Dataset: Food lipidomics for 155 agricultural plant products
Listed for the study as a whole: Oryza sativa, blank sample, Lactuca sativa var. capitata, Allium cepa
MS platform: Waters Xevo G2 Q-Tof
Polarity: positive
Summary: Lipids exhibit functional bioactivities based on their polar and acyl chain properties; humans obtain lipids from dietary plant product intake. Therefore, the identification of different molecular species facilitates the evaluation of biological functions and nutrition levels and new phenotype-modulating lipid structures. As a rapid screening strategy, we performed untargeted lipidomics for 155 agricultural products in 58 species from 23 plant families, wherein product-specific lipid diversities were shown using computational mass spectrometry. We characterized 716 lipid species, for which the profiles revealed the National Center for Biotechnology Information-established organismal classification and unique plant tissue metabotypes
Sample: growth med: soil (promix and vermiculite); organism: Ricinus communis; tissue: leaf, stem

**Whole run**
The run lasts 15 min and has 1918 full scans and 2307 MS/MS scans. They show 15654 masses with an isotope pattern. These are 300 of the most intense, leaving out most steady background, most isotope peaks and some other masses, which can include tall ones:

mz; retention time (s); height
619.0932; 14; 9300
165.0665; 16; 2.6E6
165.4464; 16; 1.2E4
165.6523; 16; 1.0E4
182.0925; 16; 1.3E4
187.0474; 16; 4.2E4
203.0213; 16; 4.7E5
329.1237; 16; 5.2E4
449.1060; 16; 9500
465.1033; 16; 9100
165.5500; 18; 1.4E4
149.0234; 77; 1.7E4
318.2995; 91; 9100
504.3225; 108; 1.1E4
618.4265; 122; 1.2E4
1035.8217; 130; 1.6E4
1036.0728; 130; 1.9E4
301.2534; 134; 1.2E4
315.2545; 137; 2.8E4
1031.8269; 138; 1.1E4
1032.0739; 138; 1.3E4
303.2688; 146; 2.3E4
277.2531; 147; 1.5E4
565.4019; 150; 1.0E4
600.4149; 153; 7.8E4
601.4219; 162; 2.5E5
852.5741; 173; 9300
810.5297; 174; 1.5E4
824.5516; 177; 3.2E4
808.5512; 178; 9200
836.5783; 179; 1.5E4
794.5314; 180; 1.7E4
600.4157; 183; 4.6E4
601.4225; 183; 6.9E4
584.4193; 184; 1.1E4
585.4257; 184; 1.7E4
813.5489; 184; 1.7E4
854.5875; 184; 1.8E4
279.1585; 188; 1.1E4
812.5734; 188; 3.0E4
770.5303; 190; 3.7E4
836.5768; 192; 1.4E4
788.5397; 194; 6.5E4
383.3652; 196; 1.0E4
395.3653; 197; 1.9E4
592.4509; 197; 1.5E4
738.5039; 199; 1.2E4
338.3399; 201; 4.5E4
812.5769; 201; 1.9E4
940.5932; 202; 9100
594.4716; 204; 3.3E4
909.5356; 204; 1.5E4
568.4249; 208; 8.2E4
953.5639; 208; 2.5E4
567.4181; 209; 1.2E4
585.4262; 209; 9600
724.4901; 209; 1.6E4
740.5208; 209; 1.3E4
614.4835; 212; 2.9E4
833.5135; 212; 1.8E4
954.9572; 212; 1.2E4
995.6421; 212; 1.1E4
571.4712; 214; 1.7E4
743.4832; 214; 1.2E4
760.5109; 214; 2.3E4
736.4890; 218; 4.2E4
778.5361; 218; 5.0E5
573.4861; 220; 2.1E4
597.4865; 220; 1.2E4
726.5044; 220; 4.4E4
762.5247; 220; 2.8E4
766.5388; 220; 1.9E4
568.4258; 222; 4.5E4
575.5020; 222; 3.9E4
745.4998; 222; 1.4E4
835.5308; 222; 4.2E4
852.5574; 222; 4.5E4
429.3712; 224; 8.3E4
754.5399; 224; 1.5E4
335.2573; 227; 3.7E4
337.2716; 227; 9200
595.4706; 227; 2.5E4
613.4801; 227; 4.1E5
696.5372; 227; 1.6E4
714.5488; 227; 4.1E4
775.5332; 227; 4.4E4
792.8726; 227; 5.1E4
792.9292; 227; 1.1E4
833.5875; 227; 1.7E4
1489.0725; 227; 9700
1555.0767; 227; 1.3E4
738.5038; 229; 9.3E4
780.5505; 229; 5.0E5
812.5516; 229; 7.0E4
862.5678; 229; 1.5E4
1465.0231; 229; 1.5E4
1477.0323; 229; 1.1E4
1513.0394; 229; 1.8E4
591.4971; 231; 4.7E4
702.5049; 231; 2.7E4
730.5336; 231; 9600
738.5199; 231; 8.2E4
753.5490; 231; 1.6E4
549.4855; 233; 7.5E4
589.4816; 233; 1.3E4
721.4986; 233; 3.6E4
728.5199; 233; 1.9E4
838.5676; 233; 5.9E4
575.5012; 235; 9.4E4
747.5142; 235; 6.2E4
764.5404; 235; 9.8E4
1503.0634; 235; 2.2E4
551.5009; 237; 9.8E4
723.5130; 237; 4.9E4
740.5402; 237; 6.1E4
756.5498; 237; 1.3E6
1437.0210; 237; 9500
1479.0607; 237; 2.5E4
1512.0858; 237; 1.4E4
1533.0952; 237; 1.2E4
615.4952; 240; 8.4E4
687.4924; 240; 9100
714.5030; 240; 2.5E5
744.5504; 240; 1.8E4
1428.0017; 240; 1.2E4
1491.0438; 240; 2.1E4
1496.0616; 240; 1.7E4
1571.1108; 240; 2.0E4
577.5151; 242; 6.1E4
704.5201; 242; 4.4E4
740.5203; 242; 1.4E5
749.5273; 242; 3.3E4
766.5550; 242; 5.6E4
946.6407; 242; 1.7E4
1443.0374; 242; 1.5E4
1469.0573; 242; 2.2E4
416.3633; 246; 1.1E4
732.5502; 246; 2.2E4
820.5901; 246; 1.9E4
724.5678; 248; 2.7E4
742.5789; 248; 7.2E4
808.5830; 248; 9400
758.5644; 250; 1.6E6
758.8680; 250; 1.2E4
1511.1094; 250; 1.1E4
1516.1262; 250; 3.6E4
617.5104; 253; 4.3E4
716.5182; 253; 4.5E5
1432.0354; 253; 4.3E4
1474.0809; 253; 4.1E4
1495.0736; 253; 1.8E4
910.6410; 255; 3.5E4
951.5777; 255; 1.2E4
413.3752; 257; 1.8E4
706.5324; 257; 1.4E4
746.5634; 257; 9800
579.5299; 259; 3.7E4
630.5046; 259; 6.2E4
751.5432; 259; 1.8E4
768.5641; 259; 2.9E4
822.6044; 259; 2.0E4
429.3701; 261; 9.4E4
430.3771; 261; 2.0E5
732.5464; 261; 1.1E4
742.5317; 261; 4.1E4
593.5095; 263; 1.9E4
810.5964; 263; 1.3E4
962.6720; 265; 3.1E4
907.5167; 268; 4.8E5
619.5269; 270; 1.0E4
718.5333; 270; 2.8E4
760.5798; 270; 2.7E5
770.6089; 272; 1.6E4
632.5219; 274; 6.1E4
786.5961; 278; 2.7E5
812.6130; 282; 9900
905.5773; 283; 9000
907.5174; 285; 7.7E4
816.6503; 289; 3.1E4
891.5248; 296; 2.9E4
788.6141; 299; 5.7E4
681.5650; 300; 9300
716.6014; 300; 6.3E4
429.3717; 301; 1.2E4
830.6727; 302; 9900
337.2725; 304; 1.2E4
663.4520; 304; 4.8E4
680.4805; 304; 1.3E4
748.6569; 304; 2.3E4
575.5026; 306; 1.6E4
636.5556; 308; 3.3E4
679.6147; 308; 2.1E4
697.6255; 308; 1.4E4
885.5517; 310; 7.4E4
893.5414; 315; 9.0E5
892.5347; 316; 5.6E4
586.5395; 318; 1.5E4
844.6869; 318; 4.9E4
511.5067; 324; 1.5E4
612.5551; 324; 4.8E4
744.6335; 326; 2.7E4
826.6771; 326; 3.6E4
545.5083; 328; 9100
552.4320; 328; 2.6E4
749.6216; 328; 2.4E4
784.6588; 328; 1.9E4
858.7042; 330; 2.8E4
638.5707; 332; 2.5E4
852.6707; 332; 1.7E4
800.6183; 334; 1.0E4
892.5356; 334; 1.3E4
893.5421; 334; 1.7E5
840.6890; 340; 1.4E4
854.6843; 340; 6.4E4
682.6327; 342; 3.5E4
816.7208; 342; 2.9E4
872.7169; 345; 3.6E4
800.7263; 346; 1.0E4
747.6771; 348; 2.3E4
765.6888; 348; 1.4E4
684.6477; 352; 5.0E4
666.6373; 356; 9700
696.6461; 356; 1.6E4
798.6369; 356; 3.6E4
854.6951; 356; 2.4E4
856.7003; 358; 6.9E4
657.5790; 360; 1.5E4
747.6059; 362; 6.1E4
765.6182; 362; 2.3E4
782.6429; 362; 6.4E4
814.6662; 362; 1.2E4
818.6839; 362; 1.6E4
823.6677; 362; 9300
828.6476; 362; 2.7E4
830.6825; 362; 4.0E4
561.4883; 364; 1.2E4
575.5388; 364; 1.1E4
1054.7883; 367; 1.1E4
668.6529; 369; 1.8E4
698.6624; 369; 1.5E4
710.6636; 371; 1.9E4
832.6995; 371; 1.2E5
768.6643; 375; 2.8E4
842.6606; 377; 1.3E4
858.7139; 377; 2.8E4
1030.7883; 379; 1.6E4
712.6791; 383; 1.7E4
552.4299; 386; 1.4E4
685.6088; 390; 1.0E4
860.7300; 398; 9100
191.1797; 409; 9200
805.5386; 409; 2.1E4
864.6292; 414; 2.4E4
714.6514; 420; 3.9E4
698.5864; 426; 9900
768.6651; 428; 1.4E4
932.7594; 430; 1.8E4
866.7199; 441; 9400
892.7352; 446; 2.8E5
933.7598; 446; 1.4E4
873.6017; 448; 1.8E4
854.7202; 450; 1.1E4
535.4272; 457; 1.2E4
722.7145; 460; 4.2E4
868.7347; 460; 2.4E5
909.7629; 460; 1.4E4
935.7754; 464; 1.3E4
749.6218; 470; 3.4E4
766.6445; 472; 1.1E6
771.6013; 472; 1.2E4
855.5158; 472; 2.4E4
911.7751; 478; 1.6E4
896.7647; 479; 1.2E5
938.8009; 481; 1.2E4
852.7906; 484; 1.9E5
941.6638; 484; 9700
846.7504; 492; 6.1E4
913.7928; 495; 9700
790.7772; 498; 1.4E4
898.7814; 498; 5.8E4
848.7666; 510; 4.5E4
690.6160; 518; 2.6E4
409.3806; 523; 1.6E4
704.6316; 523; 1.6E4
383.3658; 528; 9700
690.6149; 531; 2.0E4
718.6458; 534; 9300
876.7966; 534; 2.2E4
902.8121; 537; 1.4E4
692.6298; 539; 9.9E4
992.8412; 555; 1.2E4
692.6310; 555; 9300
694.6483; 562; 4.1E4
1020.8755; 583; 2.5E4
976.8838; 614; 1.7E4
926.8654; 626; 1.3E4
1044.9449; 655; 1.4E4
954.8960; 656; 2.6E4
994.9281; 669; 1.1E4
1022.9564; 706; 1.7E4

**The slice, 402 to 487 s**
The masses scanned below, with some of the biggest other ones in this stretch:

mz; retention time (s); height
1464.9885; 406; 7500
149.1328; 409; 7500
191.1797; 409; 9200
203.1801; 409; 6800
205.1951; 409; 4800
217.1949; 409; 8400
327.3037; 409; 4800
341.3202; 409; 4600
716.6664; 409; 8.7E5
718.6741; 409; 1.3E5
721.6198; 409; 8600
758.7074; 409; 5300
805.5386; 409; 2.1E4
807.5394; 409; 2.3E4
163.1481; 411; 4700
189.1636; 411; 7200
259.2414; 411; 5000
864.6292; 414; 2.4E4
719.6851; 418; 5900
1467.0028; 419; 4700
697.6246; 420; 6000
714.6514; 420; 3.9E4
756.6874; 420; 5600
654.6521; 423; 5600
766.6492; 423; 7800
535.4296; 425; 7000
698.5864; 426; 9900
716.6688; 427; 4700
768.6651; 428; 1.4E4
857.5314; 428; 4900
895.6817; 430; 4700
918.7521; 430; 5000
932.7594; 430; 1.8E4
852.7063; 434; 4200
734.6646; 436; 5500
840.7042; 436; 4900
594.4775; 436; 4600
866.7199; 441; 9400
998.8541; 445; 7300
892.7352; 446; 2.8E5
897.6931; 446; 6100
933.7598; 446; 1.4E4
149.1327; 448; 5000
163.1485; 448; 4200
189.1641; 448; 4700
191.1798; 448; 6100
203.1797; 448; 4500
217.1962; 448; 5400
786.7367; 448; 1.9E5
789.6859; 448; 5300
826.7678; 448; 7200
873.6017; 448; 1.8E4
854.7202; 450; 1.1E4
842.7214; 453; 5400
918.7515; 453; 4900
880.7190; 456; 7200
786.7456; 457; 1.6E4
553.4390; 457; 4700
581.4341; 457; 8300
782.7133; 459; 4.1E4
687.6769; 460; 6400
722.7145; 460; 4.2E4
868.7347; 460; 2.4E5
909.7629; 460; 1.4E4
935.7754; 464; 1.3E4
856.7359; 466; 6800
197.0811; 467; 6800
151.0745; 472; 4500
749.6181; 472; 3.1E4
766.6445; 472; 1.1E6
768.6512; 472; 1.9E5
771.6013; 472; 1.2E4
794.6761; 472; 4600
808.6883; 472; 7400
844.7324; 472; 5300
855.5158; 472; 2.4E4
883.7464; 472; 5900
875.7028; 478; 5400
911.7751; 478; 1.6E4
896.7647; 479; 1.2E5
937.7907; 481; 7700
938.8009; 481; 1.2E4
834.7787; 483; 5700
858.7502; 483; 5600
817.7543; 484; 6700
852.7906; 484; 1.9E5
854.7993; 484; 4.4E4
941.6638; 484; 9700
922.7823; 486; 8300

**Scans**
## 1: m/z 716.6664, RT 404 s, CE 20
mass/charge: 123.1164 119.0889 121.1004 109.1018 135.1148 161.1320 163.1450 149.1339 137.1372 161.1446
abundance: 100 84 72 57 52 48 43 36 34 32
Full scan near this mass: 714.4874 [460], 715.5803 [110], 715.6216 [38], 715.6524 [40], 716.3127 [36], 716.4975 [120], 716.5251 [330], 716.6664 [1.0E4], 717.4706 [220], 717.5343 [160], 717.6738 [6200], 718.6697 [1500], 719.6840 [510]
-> Low-mass fragments fit 161.1320 C12H17+, 123.1164 C9H15+, 109.1018 C8H13+.

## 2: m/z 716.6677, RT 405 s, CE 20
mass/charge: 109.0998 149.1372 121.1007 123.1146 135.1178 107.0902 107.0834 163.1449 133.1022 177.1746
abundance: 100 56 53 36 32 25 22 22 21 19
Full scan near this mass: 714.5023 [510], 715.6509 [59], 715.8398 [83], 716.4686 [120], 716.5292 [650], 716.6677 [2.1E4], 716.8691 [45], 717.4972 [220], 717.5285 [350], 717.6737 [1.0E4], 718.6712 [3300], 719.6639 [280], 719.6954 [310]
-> Low-mass fragments fit 135.1178 C10H15+, 133.1022 C10H13+.

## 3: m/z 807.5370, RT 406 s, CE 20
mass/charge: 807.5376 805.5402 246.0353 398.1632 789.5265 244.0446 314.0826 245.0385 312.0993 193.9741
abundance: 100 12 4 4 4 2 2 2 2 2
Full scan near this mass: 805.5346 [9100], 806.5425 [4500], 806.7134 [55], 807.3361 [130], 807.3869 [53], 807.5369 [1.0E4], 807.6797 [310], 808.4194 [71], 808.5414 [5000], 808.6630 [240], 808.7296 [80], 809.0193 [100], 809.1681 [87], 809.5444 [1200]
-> Neutral losses: H2O to 789.5265.

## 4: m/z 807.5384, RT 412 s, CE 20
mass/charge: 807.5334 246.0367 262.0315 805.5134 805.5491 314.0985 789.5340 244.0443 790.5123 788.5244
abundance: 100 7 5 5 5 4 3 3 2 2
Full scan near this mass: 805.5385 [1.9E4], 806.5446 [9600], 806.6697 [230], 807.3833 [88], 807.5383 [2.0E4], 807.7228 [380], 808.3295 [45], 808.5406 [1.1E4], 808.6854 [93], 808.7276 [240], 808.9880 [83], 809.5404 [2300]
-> Neutral losses: NH3 to 790.5123, H2O to 789.5340.

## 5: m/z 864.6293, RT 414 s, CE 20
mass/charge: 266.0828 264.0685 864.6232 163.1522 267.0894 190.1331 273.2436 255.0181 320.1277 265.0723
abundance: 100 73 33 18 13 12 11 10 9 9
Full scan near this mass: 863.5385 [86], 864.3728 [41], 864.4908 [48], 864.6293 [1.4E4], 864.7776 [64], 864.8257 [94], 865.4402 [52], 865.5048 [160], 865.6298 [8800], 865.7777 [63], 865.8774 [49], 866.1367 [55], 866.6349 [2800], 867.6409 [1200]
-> No confident match or formula.

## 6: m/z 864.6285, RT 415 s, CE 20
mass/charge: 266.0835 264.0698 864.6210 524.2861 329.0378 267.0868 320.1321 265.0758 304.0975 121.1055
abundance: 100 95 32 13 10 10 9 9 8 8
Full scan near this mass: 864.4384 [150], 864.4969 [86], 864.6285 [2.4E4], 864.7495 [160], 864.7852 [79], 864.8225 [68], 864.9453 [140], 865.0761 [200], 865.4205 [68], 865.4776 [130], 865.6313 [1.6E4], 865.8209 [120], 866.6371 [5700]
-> Not annotated.

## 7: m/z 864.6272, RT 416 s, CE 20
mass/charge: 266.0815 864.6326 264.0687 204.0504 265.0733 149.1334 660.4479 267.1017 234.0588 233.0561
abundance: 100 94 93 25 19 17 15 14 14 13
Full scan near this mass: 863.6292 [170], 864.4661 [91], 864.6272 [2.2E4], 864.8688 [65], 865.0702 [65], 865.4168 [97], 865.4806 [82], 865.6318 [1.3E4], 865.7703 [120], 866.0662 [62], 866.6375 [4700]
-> Low-mass fragments fit 149.1334 C11H17+.

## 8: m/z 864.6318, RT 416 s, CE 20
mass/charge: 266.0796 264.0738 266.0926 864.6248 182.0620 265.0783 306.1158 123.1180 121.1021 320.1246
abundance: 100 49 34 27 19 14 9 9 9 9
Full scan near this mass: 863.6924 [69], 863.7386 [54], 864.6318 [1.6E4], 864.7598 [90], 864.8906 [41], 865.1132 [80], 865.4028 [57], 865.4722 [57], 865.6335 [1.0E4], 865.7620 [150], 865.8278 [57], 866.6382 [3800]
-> Unassigned.

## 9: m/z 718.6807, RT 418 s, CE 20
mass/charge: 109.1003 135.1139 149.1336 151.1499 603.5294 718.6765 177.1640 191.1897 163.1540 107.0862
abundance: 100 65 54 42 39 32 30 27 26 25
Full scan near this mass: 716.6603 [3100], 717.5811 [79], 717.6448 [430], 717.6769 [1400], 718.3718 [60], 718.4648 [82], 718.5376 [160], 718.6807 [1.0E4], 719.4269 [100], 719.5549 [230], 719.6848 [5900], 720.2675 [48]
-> Low-mass fragments fit 149.1336 C11H17+, 107.0862 C8H11+.

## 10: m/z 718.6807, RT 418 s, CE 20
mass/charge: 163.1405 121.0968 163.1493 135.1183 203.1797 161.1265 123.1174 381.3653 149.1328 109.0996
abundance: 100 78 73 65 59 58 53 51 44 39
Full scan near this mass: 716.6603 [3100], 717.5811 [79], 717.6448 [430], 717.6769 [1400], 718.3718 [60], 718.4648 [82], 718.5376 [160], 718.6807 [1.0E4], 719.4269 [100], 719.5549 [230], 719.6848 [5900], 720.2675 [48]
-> Low-mass fragments fit 149.1328 C11H17+, 123.1174 C9H15+.

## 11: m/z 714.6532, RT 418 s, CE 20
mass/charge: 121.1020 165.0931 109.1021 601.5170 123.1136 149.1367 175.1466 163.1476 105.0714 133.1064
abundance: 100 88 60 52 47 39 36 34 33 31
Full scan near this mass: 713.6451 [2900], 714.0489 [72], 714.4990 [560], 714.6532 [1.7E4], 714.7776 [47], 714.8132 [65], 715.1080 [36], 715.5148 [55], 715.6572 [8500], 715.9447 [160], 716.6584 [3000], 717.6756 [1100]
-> Low-mass fragments fit 163.1476 C12H19+, 109.1021 C8H13+.

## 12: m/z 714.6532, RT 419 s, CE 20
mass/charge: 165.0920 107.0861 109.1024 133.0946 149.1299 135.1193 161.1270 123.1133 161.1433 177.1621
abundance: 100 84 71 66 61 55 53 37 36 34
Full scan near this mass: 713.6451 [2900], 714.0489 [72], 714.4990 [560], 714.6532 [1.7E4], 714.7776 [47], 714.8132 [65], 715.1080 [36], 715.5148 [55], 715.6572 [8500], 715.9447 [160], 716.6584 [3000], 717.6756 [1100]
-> Low-mass fragments fit 165.0920 C10H13O2+, 107.0861 C8H11+.

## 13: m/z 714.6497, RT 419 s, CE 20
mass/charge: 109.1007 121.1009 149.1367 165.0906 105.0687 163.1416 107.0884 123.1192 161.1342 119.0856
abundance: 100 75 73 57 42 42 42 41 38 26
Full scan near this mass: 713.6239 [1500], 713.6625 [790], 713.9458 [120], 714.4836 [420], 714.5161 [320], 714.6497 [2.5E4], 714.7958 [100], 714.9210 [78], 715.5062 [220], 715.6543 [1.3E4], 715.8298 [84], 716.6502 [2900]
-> Low-mass fragments fit 119.0856 C9H11+, 109.1007 C8H13+.

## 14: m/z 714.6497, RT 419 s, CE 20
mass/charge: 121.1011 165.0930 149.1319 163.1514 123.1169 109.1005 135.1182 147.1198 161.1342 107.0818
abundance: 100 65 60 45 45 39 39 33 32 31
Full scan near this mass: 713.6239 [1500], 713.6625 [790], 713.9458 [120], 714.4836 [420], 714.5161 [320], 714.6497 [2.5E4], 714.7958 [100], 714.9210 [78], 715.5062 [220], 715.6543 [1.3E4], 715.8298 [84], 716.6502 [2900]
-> Low-mass fragments fit 149.1319 C11H17+, 123.1169 C9H15+, 109.1005 C8H13+.

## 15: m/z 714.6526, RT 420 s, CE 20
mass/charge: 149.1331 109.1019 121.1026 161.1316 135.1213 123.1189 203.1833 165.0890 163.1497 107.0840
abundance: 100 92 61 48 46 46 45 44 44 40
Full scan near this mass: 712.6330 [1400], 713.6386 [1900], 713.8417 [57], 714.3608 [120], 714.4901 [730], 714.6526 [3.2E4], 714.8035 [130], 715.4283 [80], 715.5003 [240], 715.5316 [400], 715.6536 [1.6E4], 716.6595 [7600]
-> Low-mass fragments fit 149.1331 C11H17+, 109.1019 C8H13+.

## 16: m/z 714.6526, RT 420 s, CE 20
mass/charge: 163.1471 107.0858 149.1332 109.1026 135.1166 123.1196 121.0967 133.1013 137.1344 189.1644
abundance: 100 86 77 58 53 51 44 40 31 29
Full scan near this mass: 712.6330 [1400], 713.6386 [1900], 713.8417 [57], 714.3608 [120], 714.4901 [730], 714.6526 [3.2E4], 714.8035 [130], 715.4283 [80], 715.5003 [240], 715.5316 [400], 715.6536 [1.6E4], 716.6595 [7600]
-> Low-mass fragments fit 149.1332 C11H17+, 135.1166 C10H15+, 133.1013 C10H13+, 107.0858 C8H11+.

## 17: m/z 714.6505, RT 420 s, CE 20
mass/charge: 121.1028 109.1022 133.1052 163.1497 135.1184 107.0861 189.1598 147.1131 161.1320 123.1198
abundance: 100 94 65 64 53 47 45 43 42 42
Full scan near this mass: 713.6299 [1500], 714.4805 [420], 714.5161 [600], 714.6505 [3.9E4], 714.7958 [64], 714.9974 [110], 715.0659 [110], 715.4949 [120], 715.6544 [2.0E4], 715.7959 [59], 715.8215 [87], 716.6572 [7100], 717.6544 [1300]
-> Low-mass fragments fit 161.1320 C12H17+, 109.1022 C8H13+, 107.0861 C8H11+.

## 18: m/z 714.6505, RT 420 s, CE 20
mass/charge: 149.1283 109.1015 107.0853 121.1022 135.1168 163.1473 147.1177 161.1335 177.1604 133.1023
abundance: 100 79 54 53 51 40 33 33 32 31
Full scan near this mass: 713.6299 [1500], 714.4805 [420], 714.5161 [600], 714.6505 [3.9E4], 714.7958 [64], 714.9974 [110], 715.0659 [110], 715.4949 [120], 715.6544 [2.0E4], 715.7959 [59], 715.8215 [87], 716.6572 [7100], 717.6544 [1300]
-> Formula candidates: C45H84N3O3+, score 0.32. Low-mass fragments fit 149.1283 C6H17N2O2+, 147.1177 C11H15+, 135.1168 C10H15+, 109.1015 C8H13+, 107.0853 C8H11+.

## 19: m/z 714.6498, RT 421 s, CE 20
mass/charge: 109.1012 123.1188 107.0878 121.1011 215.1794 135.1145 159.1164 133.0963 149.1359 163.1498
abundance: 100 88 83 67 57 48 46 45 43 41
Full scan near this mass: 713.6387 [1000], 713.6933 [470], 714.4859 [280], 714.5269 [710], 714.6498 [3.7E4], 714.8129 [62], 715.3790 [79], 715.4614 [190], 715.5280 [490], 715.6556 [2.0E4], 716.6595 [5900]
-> Low-mass fragments fit 159.1164 C12H15+, 133.0963 C5H13N2O2+, 109.1012 C8H13+.

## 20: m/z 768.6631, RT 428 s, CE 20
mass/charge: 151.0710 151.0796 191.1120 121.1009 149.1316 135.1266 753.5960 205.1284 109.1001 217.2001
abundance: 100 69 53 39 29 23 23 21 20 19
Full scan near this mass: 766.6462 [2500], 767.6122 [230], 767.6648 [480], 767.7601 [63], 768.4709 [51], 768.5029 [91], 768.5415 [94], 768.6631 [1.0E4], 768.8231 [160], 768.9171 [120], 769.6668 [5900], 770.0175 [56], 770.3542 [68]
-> Tentative composition C53H86NO2+. A better scan would help confirm this. Much of the strong signal is not assigned to this ion.

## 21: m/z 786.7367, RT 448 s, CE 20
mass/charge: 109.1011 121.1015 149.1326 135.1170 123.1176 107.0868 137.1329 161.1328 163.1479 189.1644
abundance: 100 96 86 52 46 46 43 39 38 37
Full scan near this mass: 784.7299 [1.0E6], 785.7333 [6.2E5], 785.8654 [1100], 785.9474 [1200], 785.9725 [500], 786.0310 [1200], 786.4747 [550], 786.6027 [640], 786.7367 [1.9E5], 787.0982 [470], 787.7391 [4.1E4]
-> Low-mass fragments fit 149.1326 C11H17+, 137.1329 C10H17+, 135.1170 C10H15+, 123.1176 C9H15+, 109.1011 C8H13+.

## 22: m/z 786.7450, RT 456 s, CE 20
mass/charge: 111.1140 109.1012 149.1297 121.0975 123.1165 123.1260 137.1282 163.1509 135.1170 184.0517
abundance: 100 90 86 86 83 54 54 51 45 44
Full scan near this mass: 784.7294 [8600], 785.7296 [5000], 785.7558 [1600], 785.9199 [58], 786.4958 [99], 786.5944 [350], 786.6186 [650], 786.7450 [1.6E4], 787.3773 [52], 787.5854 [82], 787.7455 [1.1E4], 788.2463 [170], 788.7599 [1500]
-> Low-mass fragments fit 135.1170 C10H15+, 123.1165 C9H15+, 109.1012 C8H13+.

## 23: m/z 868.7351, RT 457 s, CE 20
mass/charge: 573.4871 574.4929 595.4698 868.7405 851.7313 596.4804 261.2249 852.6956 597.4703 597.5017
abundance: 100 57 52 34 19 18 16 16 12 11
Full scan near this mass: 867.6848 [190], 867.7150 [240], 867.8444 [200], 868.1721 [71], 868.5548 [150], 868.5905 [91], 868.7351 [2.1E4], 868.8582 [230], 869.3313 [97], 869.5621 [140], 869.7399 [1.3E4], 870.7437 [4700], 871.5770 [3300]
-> Level 3: TG 52:6 | C55H94O6 | [M+NH4]+.

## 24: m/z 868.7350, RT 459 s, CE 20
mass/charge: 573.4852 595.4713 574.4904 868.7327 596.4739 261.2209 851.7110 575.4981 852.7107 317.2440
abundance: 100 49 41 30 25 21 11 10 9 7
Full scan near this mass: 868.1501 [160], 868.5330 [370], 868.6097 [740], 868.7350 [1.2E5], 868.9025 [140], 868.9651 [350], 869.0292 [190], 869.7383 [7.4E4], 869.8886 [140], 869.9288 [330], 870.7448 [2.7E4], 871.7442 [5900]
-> Fragments: 851.7110 C55H95O6+, 595.4713 C39H63O4+, 573.4852 C37H65O4+, 261.2209 C18H29O+. Level 3: TG 52:6 | C55H94O6 | [M+NH4]+.

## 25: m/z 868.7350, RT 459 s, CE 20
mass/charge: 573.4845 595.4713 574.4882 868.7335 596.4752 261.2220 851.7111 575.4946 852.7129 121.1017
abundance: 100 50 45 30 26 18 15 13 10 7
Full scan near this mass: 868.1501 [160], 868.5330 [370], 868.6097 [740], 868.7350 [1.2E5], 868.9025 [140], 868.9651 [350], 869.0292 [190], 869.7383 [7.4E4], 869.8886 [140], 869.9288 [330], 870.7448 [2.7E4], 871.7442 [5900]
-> Lipid: TG 52:6 (C55H94O6, [M+NH4]+).

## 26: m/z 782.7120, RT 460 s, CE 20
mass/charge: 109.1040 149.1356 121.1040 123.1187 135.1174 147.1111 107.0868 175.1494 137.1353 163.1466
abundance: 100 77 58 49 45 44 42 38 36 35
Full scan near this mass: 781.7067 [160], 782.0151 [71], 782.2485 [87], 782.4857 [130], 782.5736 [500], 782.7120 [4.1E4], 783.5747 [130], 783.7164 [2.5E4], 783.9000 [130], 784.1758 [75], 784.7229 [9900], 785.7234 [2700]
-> Low-mass fragments fit 135.1174 C10H15+.

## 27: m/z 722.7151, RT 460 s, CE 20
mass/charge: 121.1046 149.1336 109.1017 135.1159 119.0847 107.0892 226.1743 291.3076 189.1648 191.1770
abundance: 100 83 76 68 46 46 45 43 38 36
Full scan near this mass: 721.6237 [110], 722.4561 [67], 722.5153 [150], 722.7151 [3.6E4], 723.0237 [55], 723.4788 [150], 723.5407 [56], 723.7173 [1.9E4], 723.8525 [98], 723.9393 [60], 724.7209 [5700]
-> Low-mass fragments fit 149.1336 C11H17+, 109.1017 C8H13+.

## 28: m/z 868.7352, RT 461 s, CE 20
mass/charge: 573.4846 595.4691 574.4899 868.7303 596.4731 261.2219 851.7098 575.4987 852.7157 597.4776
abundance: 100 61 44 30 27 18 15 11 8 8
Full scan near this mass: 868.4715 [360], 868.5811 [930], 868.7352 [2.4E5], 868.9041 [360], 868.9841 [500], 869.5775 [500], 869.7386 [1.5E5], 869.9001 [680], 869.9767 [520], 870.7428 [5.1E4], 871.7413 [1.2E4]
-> Assigned product ions: 595.4691 C39H63O4+, 573.4846 C37H65O4+, 261.2219 C18H29O+. triacylglycerol; TG 52:6; C55H94O6; [M+NH4]+.

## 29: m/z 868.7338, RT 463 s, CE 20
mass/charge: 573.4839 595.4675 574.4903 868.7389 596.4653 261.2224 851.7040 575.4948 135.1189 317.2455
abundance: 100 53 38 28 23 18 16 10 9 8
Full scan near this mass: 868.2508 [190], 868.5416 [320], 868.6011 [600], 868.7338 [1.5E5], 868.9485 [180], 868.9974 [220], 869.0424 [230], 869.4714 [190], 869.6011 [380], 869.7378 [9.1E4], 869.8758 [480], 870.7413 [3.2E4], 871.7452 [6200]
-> Peaks explained: 596.4653 C38H62NO4+, 573.4839 C37H65O4+, 317.2455 C21H33O2+, 261.2224 C18H29O+. Ion formula C55H98NO6+; adduct and structure open. Confidence 1.00.

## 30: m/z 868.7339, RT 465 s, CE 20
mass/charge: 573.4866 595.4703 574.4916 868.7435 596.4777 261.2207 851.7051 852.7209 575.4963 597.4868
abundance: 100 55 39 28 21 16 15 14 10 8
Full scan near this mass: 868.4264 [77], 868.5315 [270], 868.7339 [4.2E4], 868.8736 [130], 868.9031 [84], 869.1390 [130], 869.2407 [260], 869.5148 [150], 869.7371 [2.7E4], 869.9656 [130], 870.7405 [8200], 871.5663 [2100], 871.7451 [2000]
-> Peaks explained: 597.4868 C39H65O4+, 595.4703 C39H63O4+, 573.4866 C37H65O4+, 261.2207 C18H29O+. Level 3: TG 52:6 | C55H94O6 | [M+NH4]+.

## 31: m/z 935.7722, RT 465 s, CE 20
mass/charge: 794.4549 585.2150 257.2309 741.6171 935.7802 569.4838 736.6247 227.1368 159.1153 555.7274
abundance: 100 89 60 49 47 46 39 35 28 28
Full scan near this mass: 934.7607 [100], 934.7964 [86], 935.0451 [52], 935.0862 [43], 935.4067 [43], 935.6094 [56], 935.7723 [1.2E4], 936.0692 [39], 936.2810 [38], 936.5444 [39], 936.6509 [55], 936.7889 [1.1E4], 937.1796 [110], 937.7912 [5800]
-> Tentative composition C59H103N2O6+. Another ion of the same compound would help confirm this.

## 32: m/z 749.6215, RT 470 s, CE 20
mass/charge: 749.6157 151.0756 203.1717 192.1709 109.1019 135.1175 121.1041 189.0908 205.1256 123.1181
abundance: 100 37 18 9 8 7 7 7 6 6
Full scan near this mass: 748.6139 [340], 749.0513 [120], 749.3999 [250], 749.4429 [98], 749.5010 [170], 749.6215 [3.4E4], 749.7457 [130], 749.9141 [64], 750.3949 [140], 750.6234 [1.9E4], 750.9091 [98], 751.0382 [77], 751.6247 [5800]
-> Low-mass fragments fit 135.1175 C10H15+, 109.1019 C8H13+.

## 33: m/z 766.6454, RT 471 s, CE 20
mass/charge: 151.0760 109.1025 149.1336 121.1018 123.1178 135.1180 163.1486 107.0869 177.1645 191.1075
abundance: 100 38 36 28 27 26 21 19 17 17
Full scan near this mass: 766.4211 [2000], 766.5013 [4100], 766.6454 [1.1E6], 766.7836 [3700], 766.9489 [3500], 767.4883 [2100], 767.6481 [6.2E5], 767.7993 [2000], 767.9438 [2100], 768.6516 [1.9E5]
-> C53H84NO2+; most likely C53H80O2 as [M+NH4]+. No structure assigned. Confidence 0.85.
Candidates for C53H80O2 [M+NH4]+, with the chance of each: Plastoquinone, CC(C)=CCCC(C)=CCCC(C)=CCCC(C)=CCCC(C)=CCCC(C)=CCCC(C)=CCCC(C)=CCCC(C)=CCC1=CC(=O)C(C)=C(C)C1=O 46% | CC(C)=CCCC(C)=CCCC(C)=CCCC(C)=CCCC(C)=CCCC=C(C)CCC(C)=CCCC(C)=CCCC(C)=CCC1=CC(=O)C(C)=C(C)C1=O 4% | something else 50%

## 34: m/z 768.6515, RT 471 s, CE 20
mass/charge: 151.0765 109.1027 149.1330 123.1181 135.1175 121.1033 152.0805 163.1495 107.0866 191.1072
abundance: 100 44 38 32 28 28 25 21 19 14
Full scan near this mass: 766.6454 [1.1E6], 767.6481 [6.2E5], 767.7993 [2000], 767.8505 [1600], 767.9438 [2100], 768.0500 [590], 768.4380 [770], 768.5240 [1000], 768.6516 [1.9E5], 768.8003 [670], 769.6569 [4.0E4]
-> Tentative composition C53H84NO2+. What was isolated is the M+2 isotope of that ion.

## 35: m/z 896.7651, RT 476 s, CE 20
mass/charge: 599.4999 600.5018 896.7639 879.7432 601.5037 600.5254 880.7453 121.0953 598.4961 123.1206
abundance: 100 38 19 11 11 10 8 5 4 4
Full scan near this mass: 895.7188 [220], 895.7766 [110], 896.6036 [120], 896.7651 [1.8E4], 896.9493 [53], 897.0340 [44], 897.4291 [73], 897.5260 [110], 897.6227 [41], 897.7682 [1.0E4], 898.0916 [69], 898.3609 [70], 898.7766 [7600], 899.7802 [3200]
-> Ion formula C57H102NO6+; adduct and structure open. Confidence 1.00. Class: Glycerolipids.

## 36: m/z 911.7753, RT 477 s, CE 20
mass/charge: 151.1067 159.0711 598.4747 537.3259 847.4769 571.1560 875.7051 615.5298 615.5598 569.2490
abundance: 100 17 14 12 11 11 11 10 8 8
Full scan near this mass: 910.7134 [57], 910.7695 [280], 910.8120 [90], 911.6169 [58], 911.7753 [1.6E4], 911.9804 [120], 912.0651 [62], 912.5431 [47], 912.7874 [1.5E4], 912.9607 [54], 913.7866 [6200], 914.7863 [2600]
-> Tentative composition C57H103N2O6+. Another ion of the same compound would help confirm this. Confidence 0.82.

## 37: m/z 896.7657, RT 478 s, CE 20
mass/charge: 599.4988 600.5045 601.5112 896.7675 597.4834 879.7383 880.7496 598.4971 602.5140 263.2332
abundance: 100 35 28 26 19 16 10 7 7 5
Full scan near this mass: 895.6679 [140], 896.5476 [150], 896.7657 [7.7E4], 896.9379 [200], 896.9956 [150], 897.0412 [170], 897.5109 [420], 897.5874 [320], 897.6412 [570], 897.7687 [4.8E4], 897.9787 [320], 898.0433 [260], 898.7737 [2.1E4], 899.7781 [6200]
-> triacylglycerol; TG 54:6; C57H98O6; [M+NH4]+.

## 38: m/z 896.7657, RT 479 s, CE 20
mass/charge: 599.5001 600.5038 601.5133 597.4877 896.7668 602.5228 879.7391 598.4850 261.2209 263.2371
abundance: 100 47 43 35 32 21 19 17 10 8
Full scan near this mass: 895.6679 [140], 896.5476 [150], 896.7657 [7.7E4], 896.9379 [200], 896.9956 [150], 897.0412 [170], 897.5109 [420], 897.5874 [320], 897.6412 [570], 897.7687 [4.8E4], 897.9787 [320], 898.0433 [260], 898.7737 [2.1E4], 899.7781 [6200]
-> Level 3: TG 54:6 | C57H98O6 | [M+NH4]+.

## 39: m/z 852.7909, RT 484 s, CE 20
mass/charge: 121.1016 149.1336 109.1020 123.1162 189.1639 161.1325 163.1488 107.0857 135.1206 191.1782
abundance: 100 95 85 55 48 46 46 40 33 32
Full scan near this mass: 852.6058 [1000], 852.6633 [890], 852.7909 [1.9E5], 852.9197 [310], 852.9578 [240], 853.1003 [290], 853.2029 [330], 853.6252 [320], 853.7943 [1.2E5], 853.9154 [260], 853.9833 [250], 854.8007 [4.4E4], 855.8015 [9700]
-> Low-mass fragments fit 163.1488 C12H19+, 161.1325 C12H17+, 149.1336 C11H17+, 123.1162 C9H15+, 109.1020 C8H13+.

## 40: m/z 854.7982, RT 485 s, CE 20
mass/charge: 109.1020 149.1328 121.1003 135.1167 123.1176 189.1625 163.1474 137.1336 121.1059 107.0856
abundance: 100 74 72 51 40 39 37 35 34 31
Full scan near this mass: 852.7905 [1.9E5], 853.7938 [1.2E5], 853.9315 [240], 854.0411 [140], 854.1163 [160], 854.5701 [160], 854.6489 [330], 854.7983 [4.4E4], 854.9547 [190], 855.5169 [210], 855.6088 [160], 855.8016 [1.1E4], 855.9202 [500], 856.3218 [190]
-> Low-mass fragments fit 149.1328 C11H17+, 135.1167 C10H15+, 123.1176 C9H15+, 109.1020 C8H13+, 107.0856 C8H11+.

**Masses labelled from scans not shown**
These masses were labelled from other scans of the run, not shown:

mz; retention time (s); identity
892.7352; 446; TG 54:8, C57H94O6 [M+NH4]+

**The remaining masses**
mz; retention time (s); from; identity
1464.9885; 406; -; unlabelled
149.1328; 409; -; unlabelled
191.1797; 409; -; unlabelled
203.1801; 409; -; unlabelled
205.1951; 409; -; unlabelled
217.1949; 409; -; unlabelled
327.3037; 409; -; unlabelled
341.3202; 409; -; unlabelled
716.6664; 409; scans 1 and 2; unlabelled
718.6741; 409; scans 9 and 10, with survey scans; probably an isotope peak of 716.6664
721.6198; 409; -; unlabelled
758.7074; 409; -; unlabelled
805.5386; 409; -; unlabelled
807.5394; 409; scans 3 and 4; unlabelled
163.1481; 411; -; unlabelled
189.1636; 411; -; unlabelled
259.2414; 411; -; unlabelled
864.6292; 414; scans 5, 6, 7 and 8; unlabelled
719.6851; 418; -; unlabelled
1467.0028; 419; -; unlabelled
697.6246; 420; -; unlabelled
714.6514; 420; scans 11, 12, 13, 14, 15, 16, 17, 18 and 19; unlabelled
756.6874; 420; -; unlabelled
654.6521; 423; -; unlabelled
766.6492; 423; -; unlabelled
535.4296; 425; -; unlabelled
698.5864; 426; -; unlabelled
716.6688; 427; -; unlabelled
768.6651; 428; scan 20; tentatively C53H86NO2+ (the spectrum may be mixed)
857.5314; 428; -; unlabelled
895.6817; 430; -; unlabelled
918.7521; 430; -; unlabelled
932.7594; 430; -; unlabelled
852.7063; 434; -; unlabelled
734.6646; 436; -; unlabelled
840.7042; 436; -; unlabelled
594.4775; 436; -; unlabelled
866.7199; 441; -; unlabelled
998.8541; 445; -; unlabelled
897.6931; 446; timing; probably [M+Na]+ of the molecule that gives 892.7352 (TG 54:8)
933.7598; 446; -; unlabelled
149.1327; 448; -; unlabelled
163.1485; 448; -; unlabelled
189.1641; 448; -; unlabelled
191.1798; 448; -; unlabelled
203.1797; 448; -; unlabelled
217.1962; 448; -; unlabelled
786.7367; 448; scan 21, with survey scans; probably an isotope peak of 784.7298
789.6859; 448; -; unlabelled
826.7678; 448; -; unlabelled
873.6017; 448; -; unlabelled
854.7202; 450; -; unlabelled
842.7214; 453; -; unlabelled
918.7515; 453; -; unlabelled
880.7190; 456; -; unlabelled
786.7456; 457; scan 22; unlabelled
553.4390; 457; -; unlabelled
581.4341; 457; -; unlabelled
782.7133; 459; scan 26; unlabelled
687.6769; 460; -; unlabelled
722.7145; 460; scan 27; unlabelled
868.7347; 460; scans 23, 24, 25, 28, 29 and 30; TG 52:6, C55H94O6 [M+NH4]+
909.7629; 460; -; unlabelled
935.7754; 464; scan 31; tentatively C59H103N2O6+
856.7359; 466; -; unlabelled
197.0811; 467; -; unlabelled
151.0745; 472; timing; probably an in-source fragment of the molecule that gives 766.6445 (C53H80O2)
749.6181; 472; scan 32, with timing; probably [M+H]+ of the molecule that gives 766.6445 (C53H80O2)
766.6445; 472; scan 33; probably C53H80O2 [M+NH4]+
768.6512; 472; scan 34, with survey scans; probably an isotope peak of 766.6445
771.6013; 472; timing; probably [M+Na]+ of the molecule that gives 766.6445 (C53H80O2)
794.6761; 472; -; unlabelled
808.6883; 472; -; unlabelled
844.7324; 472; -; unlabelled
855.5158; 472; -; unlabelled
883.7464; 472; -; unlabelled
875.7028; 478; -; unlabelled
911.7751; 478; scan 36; tentatively C57H103N2O6+
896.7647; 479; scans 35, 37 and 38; TG 54:6, C57H98O6 [M+NH4]+
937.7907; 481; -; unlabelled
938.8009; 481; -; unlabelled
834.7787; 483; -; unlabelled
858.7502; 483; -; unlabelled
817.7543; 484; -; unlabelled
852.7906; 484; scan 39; unlabelled
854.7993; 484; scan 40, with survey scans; probably an isotope peak of 852.7906
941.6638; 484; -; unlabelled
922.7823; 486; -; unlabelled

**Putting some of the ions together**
- At 446 s, 2 masses probably come from one molecule, TG 54:8 (C57H94O6): 892.7352 [M+NH4]+ and 897.6931 [M+Na]+.
- At 472 s, 4 masses probably come from one molecule, C53H80O2: 766.6445 [M+NH4]+, 749.6181 [M+H]+, 771.6013 [M+Na]+ and 151.0745 fragment.